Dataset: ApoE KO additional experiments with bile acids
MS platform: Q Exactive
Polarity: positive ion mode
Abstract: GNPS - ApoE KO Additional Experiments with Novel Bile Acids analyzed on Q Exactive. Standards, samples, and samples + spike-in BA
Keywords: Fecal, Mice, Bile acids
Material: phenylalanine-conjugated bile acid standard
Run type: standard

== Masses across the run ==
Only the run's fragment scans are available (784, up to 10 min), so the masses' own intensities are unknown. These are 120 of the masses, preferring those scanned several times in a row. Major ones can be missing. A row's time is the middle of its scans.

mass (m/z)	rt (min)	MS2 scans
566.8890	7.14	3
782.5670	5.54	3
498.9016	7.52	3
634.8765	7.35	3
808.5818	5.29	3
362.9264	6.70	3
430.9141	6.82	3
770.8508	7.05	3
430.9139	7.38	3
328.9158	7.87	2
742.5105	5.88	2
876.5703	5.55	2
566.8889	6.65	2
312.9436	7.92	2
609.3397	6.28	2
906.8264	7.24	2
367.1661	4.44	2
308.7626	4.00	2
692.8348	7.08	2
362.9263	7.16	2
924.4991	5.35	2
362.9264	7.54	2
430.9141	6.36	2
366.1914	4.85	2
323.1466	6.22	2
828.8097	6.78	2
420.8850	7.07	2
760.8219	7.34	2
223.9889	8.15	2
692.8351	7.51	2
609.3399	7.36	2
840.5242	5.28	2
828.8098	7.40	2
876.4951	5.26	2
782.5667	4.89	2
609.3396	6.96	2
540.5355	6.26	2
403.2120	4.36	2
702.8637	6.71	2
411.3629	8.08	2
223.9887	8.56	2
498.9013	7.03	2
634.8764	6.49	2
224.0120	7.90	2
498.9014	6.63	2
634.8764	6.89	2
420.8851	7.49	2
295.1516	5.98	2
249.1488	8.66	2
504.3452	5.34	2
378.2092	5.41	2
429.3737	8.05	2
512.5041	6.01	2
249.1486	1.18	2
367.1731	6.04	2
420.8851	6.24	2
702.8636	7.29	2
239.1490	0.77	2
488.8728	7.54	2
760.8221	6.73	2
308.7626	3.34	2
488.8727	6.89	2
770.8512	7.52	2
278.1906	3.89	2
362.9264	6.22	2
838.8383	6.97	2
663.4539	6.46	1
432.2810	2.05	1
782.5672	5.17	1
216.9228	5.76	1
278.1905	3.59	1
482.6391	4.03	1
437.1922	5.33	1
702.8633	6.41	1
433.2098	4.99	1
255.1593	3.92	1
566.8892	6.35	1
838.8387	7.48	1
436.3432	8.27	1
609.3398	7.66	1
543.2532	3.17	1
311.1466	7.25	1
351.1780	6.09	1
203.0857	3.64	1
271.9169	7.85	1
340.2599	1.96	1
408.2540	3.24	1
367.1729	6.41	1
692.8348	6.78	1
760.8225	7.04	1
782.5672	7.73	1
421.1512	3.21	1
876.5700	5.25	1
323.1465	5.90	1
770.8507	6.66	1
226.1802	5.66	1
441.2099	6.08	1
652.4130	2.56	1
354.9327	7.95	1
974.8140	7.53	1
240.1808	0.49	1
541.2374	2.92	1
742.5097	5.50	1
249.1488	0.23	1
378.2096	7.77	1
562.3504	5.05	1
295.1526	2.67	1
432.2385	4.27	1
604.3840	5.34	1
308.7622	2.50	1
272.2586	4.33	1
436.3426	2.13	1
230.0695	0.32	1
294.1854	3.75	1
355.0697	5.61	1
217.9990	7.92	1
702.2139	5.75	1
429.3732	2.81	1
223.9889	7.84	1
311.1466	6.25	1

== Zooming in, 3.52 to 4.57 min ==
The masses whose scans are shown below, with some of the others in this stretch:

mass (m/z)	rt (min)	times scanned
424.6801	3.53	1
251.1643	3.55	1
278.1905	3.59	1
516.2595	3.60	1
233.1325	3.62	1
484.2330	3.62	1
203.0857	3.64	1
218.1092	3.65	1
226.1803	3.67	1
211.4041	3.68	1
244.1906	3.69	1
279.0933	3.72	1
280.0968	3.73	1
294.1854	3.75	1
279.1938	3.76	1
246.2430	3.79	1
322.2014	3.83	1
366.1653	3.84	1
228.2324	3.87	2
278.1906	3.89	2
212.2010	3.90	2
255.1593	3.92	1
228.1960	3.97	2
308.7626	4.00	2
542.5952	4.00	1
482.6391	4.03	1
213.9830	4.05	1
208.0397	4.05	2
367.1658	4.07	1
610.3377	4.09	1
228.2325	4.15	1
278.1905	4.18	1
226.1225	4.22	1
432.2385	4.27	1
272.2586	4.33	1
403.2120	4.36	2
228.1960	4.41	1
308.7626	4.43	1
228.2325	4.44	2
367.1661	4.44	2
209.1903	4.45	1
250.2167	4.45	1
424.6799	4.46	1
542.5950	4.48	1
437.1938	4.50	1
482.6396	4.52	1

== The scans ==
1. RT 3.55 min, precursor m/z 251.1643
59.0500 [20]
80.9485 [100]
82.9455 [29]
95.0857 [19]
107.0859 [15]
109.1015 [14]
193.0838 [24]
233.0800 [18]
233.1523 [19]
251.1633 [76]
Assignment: By mass alone: 109.1015 C8H13+, 107.0859 C8H11+, 95.0857 C7H11+. No formula scored well. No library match.

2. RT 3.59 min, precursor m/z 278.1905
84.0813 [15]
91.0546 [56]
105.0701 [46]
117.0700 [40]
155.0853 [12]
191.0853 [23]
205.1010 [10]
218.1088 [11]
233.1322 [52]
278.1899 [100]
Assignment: Ion formula C20H24N+; adduct and structure open.
Peak formulas, by exact mass:
  278.1899 C20H24N+ (precursor)
  233.1322 C18H17+ (loss of C2H7N)
  218.1088 C17H14+•
  205.1010 C16H13+ (loss of C4H11N)
  191.0853 C15H11+ (loss of C5H13N)
  155.0853 C12H11+ (loss of C8H13N)
  117.0700 C9H9+ (loss of C11H15N)
  105.0701 C8H9+ (loss of C12H15N)
  91.0546 C7H7+ (loss of C13H17N)
  84.0813 C5H10N+ (loss of C15H14)

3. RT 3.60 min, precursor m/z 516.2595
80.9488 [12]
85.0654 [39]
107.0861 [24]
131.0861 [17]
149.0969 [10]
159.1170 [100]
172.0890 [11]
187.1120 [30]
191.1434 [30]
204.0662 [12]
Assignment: Ion formula C28H38NO8+; adduct and structure open.
Peak formulas, by exact mass:
  204.0662 C11H10NO3+
  191.1434 C13H19O+
  187.1120 C13H15O+
  172.0890 C12H12O+•
  159.1170 C12H15+
  149.0969 C10H13O+
  131.0861 C10H11+
  107.0861 C8H11+
  85.0654 C5H9O+

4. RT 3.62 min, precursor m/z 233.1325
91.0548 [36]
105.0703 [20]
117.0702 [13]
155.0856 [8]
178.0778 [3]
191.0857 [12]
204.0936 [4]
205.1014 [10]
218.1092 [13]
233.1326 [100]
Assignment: Ion formula C18H17+; adduct and structure open.
Peak formulas, by exact mass:
  233.1326 C18H17+ (precursor)
  218.1092 C17H14+•
  205.1014 C16H13+ (loss of C2H4)
  204.0936 C16H12+•
  191.0857 C15H11+ (loss of C3H6)
  155.0856 C12H11+ (loss of C6H6)
  117.0702 C9H9+ (loss of C9H8)
  105.0703 C8H9+ (loss of C10H8)
  91.0548 C7H7+ (loss of C11H10)

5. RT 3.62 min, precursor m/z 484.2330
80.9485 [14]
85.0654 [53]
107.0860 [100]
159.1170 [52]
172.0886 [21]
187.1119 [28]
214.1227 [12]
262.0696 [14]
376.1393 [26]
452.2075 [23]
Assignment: Ion formula C27H34NO7+; adduct and structure open.
Peak formulas, by exact mass:
  452.2075 C26H30NO6+ (loss of CH4O)
  376.1393 C19H22NO7+ (loss of C8H12)
  214.1227 C14H16NO+
  187.1119 C13H15O+
  172.0886 C12H12O+•
  159.1170 C12H15+
  107.0860 C8H11+
  85.0654 C5H9O+

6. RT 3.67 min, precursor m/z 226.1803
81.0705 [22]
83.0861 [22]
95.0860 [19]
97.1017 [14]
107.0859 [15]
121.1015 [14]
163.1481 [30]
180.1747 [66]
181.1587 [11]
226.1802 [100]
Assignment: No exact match. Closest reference: FA 13:1;O2 ([M+H-H2O]+ 227.1642), shifted by -0.9840 (+HN -O). That gives C13H24NO2+. The link is tentative.
Peak formulas, by exact mass:
  226.1802 C13H24NO2+ (precursor)
  181.1587 C12H21O+ (loss of CH3NO)
  180.1747 C12H22N+ (loss of CH2O2)
  163.1481 C12H19+ (loss of CH5NO2)
  121.1015 C9H13+ (loss of C4H11NO2)
  107.0859 C8H11+ (loss of C5H13NO2)
  97.1017 C7H13+ (loss of C6H11NO2)
  95.0860 C7H11+ (loss of C6H13NO2)
  83.0861 C6H11+ (loss of C7H13NO2)
  81.0705 C6H9+ (loss of C7H15NO2)

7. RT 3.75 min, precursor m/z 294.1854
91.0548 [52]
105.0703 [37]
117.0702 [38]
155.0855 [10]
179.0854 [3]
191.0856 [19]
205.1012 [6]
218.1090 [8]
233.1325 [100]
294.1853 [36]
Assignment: Ion formula C20H24NO+; adduct and structure open. Class: Dibenzocycloheptenes.
Peak formulas, by exact mass:
  294.1853 C20H24NO+ (precursor)
  233.1325 C18H17+ (loss of C2H7NO)
  205.1012 C16H13+ (loss of C4H11NO)
  191.0856 C15H11+ (loss of C5H13NO)
  155.0855 C12H11+ (loss of C8H13NO)
  117.0702 C9H9+ (loss of C11H15NO)
  105.0703 C8H9+ (loss of C12H15NO)
  91.0548 C7H7+

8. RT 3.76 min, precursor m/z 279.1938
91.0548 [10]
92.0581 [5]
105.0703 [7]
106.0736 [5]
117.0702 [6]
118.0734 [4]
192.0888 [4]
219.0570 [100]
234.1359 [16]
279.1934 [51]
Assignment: Ion formula C20H24N+; adduct and structure open. What was isolated is the M+1 isotope of that ion.

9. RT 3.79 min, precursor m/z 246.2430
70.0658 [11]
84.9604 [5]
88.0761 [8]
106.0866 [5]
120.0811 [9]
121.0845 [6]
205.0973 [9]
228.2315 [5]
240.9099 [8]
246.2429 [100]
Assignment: Ion formula probably C14H32NO2+.

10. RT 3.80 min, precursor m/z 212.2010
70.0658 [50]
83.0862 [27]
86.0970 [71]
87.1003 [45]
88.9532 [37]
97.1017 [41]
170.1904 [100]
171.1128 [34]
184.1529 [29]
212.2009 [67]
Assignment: Likely formula C13H25NO ([M+H]+, ion C13H26NO+).
Structure candidates for C13H25NO [M+H]+, most likely first:
  N-undec-10-enylacetamide, C=CCCCCCCCCCNC(C)=O (0.43)
  other (0.57)
Peak formulas, by exact mass:
  212.2009 C13H26NO+ (precursor)
  170.1904 C11H24N+ (loss of C2H2O)
  97.1017 C7H13+ (loss of C6H13NO)
  86.0970 C5H12N+ (loss of C8H14O)
  83.0862 C6H11+ (loss of C7H15NO)
  70.0658 C4H8N+ (loss of C9H18O)

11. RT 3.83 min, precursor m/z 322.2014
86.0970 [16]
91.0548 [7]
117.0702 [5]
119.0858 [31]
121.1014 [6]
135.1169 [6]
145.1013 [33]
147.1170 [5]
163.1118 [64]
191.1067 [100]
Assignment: [M+H]+ of CFA-L-isoleucine (C18H27NO4); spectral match. C12CC(CC)C=C(C(=O)NC(C(=O)O)C(C)CC)C1CCC2=O Could also be CCC1CC2C(=O)CCC2C(C(=O)N=C(C(=O)O)C(C)CC)C1.
Peak formulas, by exact mass:
  191.1067 C12H15O2+ (loss of C6H13NO2)
  163.1118 C11H15O+ (loss of C7H13NO3)
  147.1170 C11H15+ (loss of C7H13NO4)
  145.1013 C11H13+ (loss of C7H15NO4)
  135.1169 C10H15+ (loss of C8H13NO4)
  121.1014 C9H13+
  119.0858 C9H11+
  117.0702 C9H9+
  91.0548 C7H7+
  86.0970 C5H12N+

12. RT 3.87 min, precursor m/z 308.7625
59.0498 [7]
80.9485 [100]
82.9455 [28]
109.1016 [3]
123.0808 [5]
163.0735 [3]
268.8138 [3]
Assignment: Likely inorganic or metal-containing ion.

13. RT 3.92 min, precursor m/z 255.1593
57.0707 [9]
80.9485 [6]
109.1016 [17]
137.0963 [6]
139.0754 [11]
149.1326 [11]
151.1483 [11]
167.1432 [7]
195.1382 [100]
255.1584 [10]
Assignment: Ion formula C14H23O4+; adduct and structure open.
Peak formulas, by exact mass:
  255.1584 C14H23O4+ (precursor)
  195.1382 C12H19O2+ (loss of C2H4O2)
  167.1432 C11H19O+ (loss of C3H4O3)
  151.1483 C11H19+ (loss of C3H4O4)
  149.1326 C11H17+ (loss of C3H6O4)
  139.0754 C8H11O2+ (loss of C6H12O2)
  137.0963 C9H13O+ (loss of C5H10O3)
  109.1016 C8H13+ (loss of C6H10O4)
  57.0707 C4H9+ (loss of C10H14O4)

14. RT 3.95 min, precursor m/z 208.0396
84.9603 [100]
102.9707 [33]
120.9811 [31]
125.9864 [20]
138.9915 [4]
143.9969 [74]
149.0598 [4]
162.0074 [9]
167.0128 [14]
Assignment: Likely calcium adduct ion: CaC7H10N3O2+.

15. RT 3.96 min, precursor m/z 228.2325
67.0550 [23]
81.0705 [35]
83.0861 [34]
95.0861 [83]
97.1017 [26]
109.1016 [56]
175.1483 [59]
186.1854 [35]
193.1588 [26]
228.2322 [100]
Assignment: Likely formula C14H29NO ([M+H]+, ion C14H30NO+).
Structure candidates for C14H29NO [M+H]+, most likely first:
  2-aminotetradec-3-en-1-ol, CCCCCCCCCCC=CC(N)CO (0.27)
  other (0.73)
Peak formulas, by exact mass:
  228.2322 C14H30NO+ (precursor)
  186.1854 C11H24NO+ (loss of C3H6)
  109.1016 C8H13+
  97.1017 C7H13+ (loss of C7H17NO)
  95.0861 C7H11+
  83.0861 C6H11+ (loss of C8H19NO)
  81.0705 C6H9+
  67.0550 C5H7+

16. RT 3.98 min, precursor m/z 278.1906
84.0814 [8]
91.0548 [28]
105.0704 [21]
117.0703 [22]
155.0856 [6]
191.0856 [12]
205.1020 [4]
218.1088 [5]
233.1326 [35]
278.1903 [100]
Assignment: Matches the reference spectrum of Amitriptyline. Formula C20H23N, ion [M+H]+, structure CN(C)CCC=C1c2ccccc2CCc2ccccc21.
Peak formulas, by exact mass:
  278.1903 C20H24N+ (precursor)
  233.1326 C18H17+ (loss of C2H7N)
  218.1088 C17H14+•
  205.1020 C16H13+ (*C=C1c2ccccc2CCc2ccccc21)
  191.0856 C15H11+ (loss of C5H13N)
  155.0856 C12H11+ (loss of C8H13N)
  117.0703 C9H9+ (loss of C11H15N)
  105.0704 C8H9+ (loss of C12H15N)
  91.0548 C7H7+ benzyl/tropylium
  84.0814 C5H10N+ (loss of C15H14)

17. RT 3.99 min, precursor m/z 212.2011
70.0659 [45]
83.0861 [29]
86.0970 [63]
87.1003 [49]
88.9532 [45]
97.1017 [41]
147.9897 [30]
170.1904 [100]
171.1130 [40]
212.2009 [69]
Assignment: Likely formula C13H25NO ([M+H]+, ion C13H26NO+).
Structure candidates for C13H25NO [M+H]+, most likely first:
  N-undec-10-enylacetamide, C=CCCCCCCCCCNC(C)=O (0.42)
  other (0.58)
Peak formulas, by exact mass:
  212.2009 C13H26NO+ (precursor)
  170.1904 C11H24N+ (loss of C2H2O)
  97.1017 C7H13+ (loss of C6H13NO)
  86.0970 C5H12N+ (loss of C8H14O)
  83.0861 C6H11+ (loss of C7H15NO)
  70.0659 C4H8N+ (loss of C9H18O)

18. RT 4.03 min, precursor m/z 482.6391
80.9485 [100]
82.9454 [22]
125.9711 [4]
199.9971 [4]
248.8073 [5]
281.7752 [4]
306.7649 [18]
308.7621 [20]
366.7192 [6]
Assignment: Likely inorganic or metal-containing ion.

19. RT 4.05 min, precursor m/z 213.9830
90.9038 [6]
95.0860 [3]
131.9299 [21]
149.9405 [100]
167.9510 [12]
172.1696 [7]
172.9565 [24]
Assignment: Likely inorganic or metal-containing ion.

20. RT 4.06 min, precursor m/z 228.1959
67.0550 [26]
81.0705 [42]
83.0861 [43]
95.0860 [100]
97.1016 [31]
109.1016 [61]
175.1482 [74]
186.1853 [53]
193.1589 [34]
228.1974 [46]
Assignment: Ion formula C13H26NO2+; adduct and structure open. Class: Fatty Acyls.
Peak formulas, by exact mass:
  228.1974 C13H26NO2+ (precursor)
  193.1589 C13H21O+ (loss of H2O + NH3)
  186.1853 C11H24NO+ (loss of C2H2O)
  175.1482 C13H19+ (loss of 2 H2O + NH3)
  109.1016 C8H13+ (loss of C5H13NO2)
  97.1016 C7H13+ (loss of C6H13NO2)
  95.0860 C7H11+ (loss of C6H15NO2)
  83.0861 C6H11+ (loss of C7H15NO2)
  81.0705 C6H9+ (loss of C7H17NO2)
  67.0550 C5H7+ (loss of C8H19NO2)

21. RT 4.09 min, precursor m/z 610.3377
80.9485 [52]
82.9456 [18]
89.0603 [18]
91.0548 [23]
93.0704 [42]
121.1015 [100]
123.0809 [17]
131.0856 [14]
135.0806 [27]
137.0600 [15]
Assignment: By mass alone: 135.0806 C9H11O+, 131.0856 C10H11+, 123.0809 C8H11O+, 121.1015 C9H13+, 93.0704 C7H9+, 91.0548 C7H7+, 89.0603 C4H9O2+. No formula scored well. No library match.

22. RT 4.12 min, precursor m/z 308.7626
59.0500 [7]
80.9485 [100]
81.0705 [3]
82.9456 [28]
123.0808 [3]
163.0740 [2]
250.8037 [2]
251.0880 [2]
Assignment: Likely inorganic or metal-containing ion.

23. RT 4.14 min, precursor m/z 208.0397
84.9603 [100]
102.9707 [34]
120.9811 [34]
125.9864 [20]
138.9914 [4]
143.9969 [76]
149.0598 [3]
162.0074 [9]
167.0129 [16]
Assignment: Likely calcium adduct ion: CaC7H10N3O2+.

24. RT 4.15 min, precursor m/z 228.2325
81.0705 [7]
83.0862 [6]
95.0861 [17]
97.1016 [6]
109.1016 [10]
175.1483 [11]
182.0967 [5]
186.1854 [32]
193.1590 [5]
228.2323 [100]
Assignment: Likely formula C14H29NO ([M+H]+, ion C14H30NO+).
Peak formulas, by exact mass:
  228.2323 C14H30NO+ (precursor)
  186.1854 C11H24NO+ (loss of C3H6)
  109.1016 C8H13+
  97.1016 C7H13+ (loss of C7H17NO)
  95.0861 C7H11+
  83.0862 C6H11+ (loss of C8H19NO)
  81.0705 C6H9+

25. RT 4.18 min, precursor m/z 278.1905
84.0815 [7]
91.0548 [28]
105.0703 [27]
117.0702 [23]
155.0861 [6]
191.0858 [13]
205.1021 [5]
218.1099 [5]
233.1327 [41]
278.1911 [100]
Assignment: C20H23N, seen as [M+H]+. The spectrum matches Amitriptyline, CN(C)CCC=C1c2ccccc2CCc2ccccc21 (MSI level 2).
Peak formulas, by exact mass:
  278.1911 C20H24N+ (precursor)
  233.1327 C18H17+ (loss of C2H7N)
  218.1099 C17H14+•
  205.1021 C16H13+ (*C=C1c2ccccc2CCc2ccccc21)
  191.0858 C15H11+ (loss of C5H13N)
  155.0861 C12H11+ (loss of C8H13N)
  117.0702 C9H9+ (loss of C11H15N)
  105.0703 C8H9+ (loss of C12H15N)
  91.0548 C7H7+ benzyl/tropylium
  84.0815 C5H10N+ (loss of C15H14)

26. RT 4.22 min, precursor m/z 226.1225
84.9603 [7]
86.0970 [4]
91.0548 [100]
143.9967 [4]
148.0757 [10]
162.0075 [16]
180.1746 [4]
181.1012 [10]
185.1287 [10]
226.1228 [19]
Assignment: Ion formula C15H16NO+; adduct and structure open.
Peak formulas, by exact mass:
  226.1228 C15H16NO+ (precursor)
  181.1012 C14H13+ (loss of CH3NO)
  148.0757 C9H10NO+ (loss of C6H6)
  91.0548 C7H7+ (loss of C8H9NO)

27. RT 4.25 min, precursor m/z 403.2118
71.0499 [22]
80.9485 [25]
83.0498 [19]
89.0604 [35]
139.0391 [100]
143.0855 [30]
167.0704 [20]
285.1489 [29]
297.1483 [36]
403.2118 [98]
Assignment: Putatively Citreoviridin (C23H30O6, [M+H]+): COc1cc(=O)oc(C=CC=CC=CC(C)=CC2(C)OC(C)C(C)(O)C2O)c1C The isomer Citreoviridin 1b (COc1cc(C=CC=CC=CC(C)=CC2(C)OC(C)C(C)(O)C2O)oc(=O)c1C) fits about as well.
Peak formulas, by exact mass:
  403.2118 C23H31O6+ (precursor)
  297.1483 C19H21O3+ (loss of C4H10O3)
  285.1489 C18H21O3+ (loss of C5H10O3)
  167.0704 C9H11O3+
  143.0855 C11H11+
  139.0391 C7H7O3+
  83.0498 C5H7O+
  71.0499 C4H7O+

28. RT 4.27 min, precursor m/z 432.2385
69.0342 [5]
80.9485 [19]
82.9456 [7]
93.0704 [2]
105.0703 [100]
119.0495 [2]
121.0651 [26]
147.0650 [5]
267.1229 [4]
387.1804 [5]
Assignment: Ion formula probably C24H34NO6+.
Peak formulas, by exact mass:
  387.1804 C22H27O6+ (loss of C2H7N)
  147.0650 C6H11O4+
  121.0651 C8H9O+
  105.0703 C8H9+
  69.0342 C4H5O+

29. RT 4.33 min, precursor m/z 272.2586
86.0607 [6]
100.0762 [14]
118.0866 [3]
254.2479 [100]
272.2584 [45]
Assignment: Likely formula C16H33NO2 ([M+H]+, ion C16H34NO2+).
Structure candidates for C16H33NO2 [M+H]+, most likely first:
  CCCCCCCCCCCCN1CCOC(O)C1 (in silico) (0.11)
  other (0.89)
Peak formulas, by exact mass:
  272.2584 C16H34NO2+ (precursor)
  254.2479 C16H32NO+ (loss of H2O)
  100.0762 C5H10NO+ (loss of C11H24O)
  86.0607 C4H8NO+ (loss of C12H26O)

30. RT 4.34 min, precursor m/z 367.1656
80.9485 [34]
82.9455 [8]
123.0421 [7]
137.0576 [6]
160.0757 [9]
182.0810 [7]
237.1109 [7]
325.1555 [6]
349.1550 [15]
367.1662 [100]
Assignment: Mass differences fit H2O to 349.1550, C2H2O to 325.1555. By mass alone: 160.0757 C10H10NO+. No formula scored well. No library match.

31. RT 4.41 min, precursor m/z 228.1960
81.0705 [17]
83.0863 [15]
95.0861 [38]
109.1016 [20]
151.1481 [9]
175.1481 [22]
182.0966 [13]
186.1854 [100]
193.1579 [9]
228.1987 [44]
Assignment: Ion formula C13H26NO2+; adduct and structure open.
Peak formulas, by exact mass:
  228.1987 C13H26NO2+ (precursor)
  186.1854 C11H24NO+ (loss of C2H2O)
  175.1481 C13H19+ (loss of 2 H2O + NH3)
  151.1481 C11H19+ (loss of C2H7NO2)
  109.1016 C8H13+ (loss of C5H13NO2)
  95.0861 C7H11+ (loss of C6H15NO2)
  83.0863 C6H11+ (loss of C7H15NO2)
  81.0705 C6H9+ (loss of C7H17NO2)

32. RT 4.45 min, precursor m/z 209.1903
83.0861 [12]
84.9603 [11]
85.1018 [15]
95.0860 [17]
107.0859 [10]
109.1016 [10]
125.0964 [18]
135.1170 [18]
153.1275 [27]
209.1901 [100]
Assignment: Ion formula C14H25O+; adduct and structure open.
Peak formulas, by exact mass:
  209.1901 C14H25O+ (precursor)
  153.1275 C10H17O+ (loss of C4H8)
  135.1170 C10H15+ (loss of C4H10O)
  125.0964 C8H13O+ (loss of C6H12)
  109.1016 C8H13+ (loss of C6H12O)
  107.0859 C8H11+ (loss of C6H14O)
  95.0860 C7H11+ (loss of C7H14O)
  85.1018 C6H13+ (loss of C8H12O)
  83.0861 C6H11+ (loss of C8H14O)

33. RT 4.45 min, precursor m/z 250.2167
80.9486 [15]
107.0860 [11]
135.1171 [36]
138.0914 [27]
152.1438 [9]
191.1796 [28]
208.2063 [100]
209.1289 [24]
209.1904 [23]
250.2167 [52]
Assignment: Ion formula C16H28NO+; adduct and structure open.
Peak formulas, by exact mass:
  250.2167 C16H28NO+ (precursor)
  209.1904 C14H25O+ (loss of C2H3N)
  208.2063 C14H26N+ (loss of C2H2O)
  191.1796 C14H23+ (loss of C2H5NO)
  152.1438 C10H18N+ (loss of C6H10O)
  138.0914 C8H12NO+ (loss of C8H16)
  135.1171 C10H15+ (loss of C6H13NO)
  107.0860 C8H11+ (loss of C8H17NO)

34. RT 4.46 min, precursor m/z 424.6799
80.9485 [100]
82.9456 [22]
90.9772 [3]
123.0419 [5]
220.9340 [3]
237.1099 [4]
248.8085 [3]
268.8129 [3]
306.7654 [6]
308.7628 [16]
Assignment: Likely inorganic or metal-containing ion.

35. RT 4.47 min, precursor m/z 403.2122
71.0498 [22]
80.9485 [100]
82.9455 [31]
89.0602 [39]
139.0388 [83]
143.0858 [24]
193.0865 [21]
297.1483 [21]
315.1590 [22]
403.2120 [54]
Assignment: Ion formula C23H31O6+; adduct and structure open. Class: Pyrans.
Peak formulas, by exact mass:
  403.2120 C23H31O6+ (precursor)
  315.1590 C19H23O4+ (loss of C4H8O2)
  193.0865 C11H13O3+
  143.0858 C11H11+
  139.0388 C7H7O3+
  71.0498 C4H7O+

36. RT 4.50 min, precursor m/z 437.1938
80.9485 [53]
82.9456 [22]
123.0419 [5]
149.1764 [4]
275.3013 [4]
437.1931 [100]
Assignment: Ion formula probably C24H30NaO6+.

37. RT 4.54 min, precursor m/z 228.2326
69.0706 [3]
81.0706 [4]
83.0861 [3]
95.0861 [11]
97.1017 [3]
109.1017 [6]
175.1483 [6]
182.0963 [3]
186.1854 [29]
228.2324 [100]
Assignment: Likely formula C14H29NO ([M+H]+, ion C14H30NO+).
Peak formulas, by exact mass:
  228.2324 C14H30NO+ (precursor)
  186.1854 C11H24NO+ (loss of C3H6)
  109.1017 C8H13+
  97.1017 C7H13+ (loss of C7H17NO)
  95.0861 C7H11+
  83.0861 C6H11+ (loss of C8H19NO)
  81.0706 C6H9+
  69.0706 C5H9+ (loss of C9H21NO)

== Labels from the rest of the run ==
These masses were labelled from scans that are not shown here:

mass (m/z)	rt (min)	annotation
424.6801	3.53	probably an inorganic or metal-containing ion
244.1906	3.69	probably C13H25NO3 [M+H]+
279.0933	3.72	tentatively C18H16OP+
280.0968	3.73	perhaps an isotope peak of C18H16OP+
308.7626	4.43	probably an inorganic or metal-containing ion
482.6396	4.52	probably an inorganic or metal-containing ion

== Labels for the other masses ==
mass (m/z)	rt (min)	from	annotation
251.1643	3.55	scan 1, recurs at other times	unassigned (perhaps background, or a peak's tail)
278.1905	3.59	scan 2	C20H24N+
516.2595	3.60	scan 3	C28H38NO8+
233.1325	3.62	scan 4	C18H17+
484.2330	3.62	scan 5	C27H34NO7+
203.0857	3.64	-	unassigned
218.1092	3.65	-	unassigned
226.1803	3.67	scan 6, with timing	probably [M+H-H2O]+ of the molecule that gives 244.1906 (C13H25NO3)
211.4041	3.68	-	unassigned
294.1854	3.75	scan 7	C20H24NO+
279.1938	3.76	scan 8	perhaps an isotope peak of C20H24N+
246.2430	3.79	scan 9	tentatively C14H32NO2+
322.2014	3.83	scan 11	putatively CFA-L-isoleucine or an isomer, C18H27NO4 [M+H]+
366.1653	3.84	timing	probably [M+2Na-H]+ of the molecule that gives 322.2014 (putatively CFA-L-isoleucine or an isomer)
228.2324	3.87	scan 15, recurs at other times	probably C14H29NO [M+H]+ (perhaps background, or a peak's tail)
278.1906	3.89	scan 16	putatively Amitriptyline, C20H23N [M+H]+
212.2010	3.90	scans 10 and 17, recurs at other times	probably C13H25NO [M+H]+ (perhaps background, or a peak's tail)
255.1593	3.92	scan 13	C14H23O4+
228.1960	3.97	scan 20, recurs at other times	C13H26NO2+ (perhaps background, or a peak's tail)
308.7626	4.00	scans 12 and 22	probably an inorganic or metal-containing ion
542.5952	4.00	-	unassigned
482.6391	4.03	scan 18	probably an inorganic or metal-containing ion
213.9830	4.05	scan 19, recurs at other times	probably an inorganic or metal-containing ion (perhaps background, or a peak's tail)
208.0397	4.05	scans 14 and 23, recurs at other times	probably a calcium adduct ion (perhaps background, or a peak's tail)
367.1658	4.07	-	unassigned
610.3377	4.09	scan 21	unassigned
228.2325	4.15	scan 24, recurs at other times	probably C14H29NO [M+H]+ (perhaps background, or a peak's tail)
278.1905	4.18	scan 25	putatively Amitriptyline, C20H23N [M+H]+
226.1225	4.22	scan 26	C15H16NO+
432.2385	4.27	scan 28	tentatively C24H34NO6+
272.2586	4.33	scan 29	probably C16H33NO2 [M+H]+
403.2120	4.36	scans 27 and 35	putatively Citreoviridin or an isomer, C23H30O6 [M+H]+
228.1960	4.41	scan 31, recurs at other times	C13H26NO2+ (perhaps background, or a peak's tail)
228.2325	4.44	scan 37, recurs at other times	probably C14H29NO [M+H]+ (perhaps background, or a peak's tail)
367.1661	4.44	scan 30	unassigned
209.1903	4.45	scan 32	C14H25O+
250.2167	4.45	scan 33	C16H28NO+
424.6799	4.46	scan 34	probably an inorganic or metal-containing ion
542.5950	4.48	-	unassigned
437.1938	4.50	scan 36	tentatively C24H30NaO6+

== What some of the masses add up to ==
- At 3.69 min, 2 masses probably come from one molecule, C13H25NO3: 244.1906 [M+H]+ and 226.1803 [M+H-H2O]+.
- At 3.83 min, 2 masses probably come from one molecule, putatively CFA-L-isoleucine or an isomer (C18H27NO4): 322.2014 [M+H]+ and 366.1653 [M+2Na-H]+.